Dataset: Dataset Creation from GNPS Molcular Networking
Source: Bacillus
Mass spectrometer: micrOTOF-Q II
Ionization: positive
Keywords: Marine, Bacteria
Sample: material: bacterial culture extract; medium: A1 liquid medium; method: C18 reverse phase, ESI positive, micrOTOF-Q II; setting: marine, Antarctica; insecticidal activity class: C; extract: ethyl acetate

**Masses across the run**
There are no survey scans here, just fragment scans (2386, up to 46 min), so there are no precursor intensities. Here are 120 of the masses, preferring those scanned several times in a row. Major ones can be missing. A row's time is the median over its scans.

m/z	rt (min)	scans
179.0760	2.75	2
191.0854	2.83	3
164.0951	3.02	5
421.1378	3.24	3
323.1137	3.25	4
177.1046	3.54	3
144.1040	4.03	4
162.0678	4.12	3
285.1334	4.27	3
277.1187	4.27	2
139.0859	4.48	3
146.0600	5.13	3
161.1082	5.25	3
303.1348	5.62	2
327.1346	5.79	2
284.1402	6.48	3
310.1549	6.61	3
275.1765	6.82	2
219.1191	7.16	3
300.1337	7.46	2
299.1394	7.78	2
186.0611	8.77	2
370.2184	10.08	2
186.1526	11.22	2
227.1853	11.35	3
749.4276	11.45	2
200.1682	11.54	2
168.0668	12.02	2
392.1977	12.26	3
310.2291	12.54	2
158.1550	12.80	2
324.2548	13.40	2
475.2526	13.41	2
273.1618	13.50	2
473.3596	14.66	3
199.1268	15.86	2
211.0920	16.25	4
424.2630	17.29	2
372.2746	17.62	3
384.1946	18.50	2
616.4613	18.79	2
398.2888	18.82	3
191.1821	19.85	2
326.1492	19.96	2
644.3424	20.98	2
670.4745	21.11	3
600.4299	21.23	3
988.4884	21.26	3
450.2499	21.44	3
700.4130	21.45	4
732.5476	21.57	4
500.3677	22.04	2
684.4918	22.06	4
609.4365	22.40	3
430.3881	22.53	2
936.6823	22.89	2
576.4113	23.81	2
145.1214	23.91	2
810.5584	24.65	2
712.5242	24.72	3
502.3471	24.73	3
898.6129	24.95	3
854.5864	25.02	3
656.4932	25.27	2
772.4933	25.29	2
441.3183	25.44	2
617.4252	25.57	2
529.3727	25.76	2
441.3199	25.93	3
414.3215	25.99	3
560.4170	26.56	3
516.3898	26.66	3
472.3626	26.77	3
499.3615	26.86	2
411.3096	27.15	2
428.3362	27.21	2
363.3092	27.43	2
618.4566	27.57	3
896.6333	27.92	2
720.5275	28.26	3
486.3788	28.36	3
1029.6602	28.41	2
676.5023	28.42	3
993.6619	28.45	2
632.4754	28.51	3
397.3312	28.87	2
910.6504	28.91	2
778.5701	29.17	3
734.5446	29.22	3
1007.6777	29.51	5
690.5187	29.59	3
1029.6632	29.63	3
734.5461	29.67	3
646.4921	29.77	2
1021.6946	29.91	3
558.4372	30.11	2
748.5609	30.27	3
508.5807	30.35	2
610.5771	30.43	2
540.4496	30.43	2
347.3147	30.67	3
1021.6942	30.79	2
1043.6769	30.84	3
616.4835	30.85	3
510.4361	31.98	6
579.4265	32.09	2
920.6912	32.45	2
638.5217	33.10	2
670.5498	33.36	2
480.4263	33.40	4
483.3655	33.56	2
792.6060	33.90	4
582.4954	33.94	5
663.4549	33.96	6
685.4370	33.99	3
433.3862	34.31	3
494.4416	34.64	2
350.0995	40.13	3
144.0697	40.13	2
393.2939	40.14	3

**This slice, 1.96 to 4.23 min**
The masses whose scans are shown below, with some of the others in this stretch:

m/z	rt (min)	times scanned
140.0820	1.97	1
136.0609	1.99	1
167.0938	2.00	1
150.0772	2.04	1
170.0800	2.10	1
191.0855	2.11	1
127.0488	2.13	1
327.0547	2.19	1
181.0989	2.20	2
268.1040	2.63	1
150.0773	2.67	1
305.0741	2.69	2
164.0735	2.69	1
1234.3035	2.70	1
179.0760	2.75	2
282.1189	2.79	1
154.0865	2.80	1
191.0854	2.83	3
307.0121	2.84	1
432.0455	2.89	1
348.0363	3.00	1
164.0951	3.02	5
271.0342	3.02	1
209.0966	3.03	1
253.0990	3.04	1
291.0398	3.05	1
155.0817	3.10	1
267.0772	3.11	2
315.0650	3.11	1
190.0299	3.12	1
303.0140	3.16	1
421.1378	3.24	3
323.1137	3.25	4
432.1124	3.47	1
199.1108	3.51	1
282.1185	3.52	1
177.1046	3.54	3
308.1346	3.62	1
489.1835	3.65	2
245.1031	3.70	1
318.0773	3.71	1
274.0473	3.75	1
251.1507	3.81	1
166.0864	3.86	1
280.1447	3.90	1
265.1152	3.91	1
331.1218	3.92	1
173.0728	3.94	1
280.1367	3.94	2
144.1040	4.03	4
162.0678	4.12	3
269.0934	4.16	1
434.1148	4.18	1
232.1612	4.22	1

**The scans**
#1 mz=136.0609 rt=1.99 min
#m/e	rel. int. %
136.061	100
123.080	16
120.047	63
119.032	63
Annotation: Tentative composition C4H10NO4+.

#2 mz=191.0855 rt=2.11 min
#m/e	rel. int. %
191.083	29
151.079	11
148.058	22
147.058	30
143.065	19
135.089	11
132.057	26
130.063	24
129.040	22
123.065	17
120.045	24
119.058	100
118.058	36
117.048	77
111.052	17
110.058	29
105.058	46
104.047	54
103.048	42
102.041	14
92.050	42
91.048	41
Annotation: Tentative composition C7H15N2O2S+. This spectrum alone may not be enough to confirm it. Much of the strong signal is not assigned to this ion.

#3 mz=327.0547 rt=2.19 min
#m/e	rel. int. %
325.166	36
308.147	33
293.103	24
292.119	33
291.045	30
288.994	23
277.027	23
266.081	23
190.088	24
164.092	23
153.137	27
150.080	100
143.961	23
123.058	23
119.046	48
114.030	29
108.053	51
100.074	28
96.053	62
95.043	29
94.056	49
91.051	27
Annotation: No formula scored well. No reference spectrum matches.

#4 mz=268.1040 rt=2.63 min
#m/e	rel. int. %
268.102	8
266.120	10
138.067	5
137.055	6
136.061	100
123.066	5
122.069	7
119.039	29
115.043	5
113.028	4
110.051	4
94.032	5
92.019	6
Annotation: C10H14N5O4+; most likely C10H13N5O4 as [M+H]+. No structure assigned. (p = 0.95) Likely class: Purine nucleosides.

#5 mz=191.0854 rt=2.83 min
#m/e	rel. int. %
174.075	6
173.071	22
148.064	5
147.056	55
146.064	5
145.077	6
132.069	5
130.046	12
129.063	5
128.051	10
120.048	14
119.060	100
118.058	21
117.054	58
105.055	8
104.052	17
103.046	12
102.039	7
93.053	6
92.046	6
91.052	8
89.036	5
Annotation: Low-mass fragments fit 93.053 C3H9O3+. Candidate ion formulas, none certain: C8H16O3P+, score 0.26. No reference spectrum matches.

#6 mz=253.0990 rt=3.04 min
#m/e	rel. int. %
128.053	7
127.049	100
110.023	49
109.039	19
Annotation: Candidate ion formulas, none certain: C12H17N2O2S+, score 0.39; C15H13N2O2+, score 0.19. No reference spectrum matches.

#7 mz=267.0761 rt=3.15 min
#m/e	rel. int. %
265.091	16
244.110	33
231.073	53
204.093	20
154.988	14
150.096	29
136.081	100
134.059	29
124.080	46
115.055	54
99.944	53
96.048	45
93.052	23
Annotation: Composition C10H16N2NaO3S+; not identified further. Another ion of the same compound would help confirm this.

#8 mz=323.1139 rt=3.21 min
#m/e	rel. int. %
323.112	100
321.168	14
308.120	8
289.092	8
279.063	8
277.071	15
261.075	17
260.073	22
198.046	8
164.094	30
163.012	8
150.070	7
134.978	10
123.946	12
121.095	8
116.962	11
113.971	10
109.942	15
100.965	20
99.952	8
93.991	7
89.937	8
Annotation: Mass differences fit C2H6O to 277.071. Low-mass fragments fit 121.095 C4H13N2O2+. No formula scored well. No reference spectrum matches.

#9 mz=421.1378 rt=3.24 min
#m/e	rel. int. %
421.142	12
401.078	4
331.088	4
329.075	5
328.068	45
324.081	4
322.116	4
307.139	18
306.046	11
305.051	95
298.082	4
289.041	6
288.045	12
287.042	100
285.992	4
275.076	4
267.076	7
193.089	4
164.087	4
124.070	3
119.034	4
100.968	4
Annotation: Likely metal adduct ion. (p = 0.61)

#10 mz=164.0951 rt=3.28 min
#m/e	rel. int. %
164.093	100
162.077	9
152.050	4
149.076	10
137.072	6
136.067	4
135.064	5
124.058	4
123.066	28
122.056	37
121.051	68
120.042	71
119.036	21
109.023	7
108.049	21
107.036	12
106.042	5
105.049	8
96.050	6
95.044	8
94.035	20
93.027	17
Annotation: Mass differences fit C2H7N to 119.036. Tentative composition C7H10N5+. (p = 0.69)

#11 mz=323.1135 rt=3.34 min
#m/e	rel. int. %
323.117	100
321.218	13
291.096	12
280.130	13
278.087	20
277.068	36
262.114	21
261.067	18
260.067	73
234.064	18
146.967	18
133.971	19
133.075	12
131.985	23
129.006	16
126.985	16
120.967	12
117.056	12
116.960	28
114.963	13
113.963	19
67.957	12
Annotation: Mass differences fit C2H6O to 277.068. No formula scored well. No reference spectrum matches.

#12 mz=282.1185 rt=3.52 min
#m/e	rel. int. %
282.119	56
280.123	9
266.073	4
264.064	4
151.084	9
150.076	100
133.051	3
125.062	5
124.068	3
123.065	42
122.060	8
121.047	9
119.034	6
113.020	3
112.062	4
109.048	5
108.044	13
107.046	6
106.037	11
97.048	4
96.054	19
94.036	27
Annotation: Formula C11H15N5O4, ion [M+H]+. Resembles N6-Methyladenosine (CNc1ncnc2c1ncn2C1OC(CO)C(O)C1O) but not peak for peak; possibly an isomer. The spectrum does not separate it from 1-Methyladenosine (Cn1cnc2c(ncn2C2OC(CO)C(O)C2O)c1=N). (Nucleosides, nucleotides, and analogues / Purine nucleosides)

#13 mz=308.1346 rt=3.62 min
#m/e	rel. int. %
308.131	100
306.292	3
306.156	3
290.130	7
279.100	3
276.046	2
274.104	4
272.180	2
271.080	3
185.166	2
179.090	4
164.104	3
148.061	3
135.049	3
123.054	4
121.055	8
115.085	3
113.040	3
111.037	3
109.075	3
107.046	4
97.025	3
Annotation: Mass differences fit C5H7NO3 to 179.090. Low-mass fragments fit 115.085 C5H11N2O+. No formula scored well. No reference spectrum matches.

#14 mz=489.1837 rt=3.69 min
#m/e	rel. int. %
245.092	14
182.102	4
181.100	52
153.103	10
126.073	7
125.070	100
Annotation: Tentative composition C20H33N4O6S2+. (p = 0.81)

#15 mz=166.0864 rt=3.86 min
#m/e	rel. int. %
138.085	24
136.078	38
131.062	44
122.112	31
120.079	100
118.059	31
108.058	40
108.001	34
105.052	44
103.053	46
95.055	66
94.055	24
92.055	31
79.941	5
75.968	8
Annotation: Mass differences fit CH2O2 to 120.079. C9H12NO2+; most likely C9H11NO2 as [M+H]+. No structure assigned. Much of the strong signal is not assigned to this ion.

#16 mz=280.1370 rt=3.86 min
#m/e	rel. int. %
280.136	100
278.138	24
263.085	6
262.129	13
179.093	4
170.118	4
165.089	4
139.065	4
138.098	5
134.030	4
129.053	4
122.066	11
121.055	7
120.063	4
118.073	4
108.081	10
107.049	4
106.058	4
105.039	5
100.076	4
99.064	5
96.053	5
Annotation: Low-mass fragments fit 120.063 C4H10NO3+, 108.081 C7H10N+. No formula scored well. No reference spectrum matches.

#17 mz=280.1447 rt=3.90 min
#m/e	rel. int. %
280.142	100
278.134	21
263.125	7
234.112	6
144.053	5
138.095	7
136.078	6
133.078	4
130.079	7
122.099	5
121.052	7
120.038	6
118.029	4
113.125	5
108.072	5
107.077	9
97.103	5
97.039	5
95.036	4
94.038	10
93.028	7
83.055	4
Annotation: Low-mass fragments fit 97.103 C7H13+. No formula scored well. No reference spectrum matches.

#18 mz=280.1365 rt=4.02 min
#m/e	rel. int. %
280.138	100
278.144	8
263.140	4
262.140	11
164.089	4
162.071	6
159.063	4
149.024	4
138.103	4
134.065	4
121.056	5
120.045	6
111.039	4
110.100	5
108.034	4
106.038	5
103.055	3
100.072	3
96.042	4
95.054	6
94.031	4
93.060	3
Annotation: Mass differences fit C6H12O6 to 100.072. No formula scored well. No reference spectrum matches.

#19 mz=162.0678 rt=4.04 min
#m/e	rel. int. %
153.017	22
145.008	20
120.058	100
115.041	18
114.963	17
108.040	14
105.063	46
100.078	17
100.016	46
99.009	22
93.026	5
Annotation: Tentative composition C8H8N3O+. A better scan would help confirm this. Much of the strong signal is not assigned to this ion.

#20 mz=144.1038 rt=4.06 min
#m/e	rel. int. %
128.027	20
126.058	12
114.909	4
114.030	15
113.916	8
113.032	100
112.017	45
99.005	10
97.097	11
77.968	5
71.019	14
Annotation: Composition C7H14NO2+; not identified further. A better scan would help confirm this. Much of the strong signal is not assigned to this ion.

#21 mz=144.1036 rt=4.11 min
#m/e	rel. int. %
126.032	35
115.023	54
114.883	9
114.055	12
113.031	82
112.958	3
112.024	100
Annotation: Composition C7H14NO2+; not identified further. Much of the strong signal is not assigned to this ion.

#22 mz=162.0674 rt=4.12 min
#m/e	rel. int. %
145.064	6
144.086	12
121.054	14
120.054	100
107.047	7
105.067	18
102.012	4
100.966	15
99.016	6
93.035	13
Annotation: C8H8N3O+; most likely C8H7N3O as [M+H]+. No structure assigned. A better scan would help confirm this. (p = 0.84)

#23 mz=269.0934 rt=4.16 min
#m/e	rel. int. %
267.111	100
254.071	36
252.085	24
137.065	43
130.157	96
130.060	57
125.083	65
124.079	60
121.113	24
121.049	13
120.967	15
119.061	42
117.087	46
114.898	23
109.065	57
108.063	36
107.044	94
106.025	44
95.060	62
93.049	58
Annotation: Low-mass fragments fit 108.063 C3H10NO3+. No formula scored well. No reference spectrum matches.

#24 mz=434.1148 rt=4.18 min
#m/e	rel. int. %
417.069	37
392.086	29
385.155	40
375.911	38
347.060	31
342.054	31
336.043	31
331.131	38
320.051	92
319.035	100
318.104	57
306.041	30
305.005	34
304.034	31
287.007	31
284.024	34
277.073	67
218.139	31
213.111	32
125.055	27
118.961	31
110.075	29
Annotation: Candidate ion formulas, none certain: C21H19F3N3O2S+, score 0.59. The first would be C21H18F3N3O2S as [M+H]+. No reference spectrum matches.

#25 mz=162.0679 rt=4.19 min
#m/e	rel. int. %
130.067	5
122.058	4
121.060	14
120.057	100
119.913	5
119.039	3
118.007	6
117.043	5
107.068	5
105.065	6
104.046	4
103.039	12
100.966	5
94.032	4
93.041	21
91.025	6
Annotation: Mass differences fit C2H2O to 120.057. Tentative composition C8H8N3O+. A better scan would help confirm this.

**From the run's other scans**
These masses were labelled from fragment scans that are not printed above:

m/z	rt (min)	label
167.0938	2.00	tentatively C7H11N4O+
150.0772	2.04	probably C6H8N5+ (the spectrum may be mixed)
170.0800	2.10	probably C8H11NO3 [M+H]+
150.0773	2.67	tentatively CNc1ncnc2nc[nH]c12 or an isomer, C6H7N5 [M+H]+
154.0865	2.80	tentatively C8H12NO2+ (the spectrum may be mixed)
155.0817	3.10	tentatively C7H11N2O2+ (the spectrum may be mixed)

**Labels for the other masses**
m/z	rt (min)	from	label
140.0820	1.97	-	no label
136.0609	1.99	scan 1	tentatively C4H10NO4+
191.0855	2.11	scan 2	tentatively C7H15N2O2S+ (the spectrum may be mixed)
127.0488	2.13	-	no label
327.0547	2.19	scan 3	no label
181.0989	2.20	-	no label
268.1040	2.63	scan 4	probably C10H13N5O4 [M+H]+
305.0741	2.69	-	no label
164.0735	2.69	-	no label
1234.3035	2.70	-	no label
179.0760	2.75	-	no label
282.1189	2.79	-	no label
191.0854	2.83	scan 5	no label
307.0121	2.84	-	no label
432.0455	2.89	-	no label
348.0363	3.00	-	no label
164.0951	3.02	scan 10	tentatively C7H10N5+
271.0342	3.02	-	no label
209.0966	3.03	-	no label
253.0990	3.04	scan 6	no label
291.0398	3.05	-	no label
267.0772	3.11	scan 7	probably C10H16N2NaO3S+
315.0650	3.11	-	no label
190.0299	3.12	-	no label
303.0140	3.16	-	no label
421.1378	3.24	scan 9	probably a metal adduct ion
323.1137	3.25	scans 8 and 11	no label
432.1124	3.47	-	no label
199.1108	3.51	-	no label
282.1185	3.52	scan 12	tentatively N6-Methyladenosine or an isomer, C11H15N5O4 [M+H]+
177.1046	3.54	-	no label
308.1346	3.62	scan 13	no label
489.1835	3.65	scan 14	tentatively C20H33N4O6S2+
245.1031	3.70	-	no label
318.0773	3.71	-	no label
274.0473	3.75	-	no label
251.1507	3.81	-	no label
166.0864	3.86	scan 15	probably C9H11NO2 [M+H]+ (the spectrum may be mixed)
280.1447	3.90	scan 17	no label
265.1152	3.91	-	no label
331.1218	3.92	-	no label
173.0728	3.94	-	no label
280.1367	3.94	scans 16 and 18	no label
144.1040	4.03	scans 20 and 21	probably C7H14NO2+ (the spectrum may be mixed)
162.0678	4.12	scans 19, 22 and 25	probably C8H7N3O [M+H]+
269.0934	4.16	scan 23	no label
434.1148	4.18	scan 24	no label
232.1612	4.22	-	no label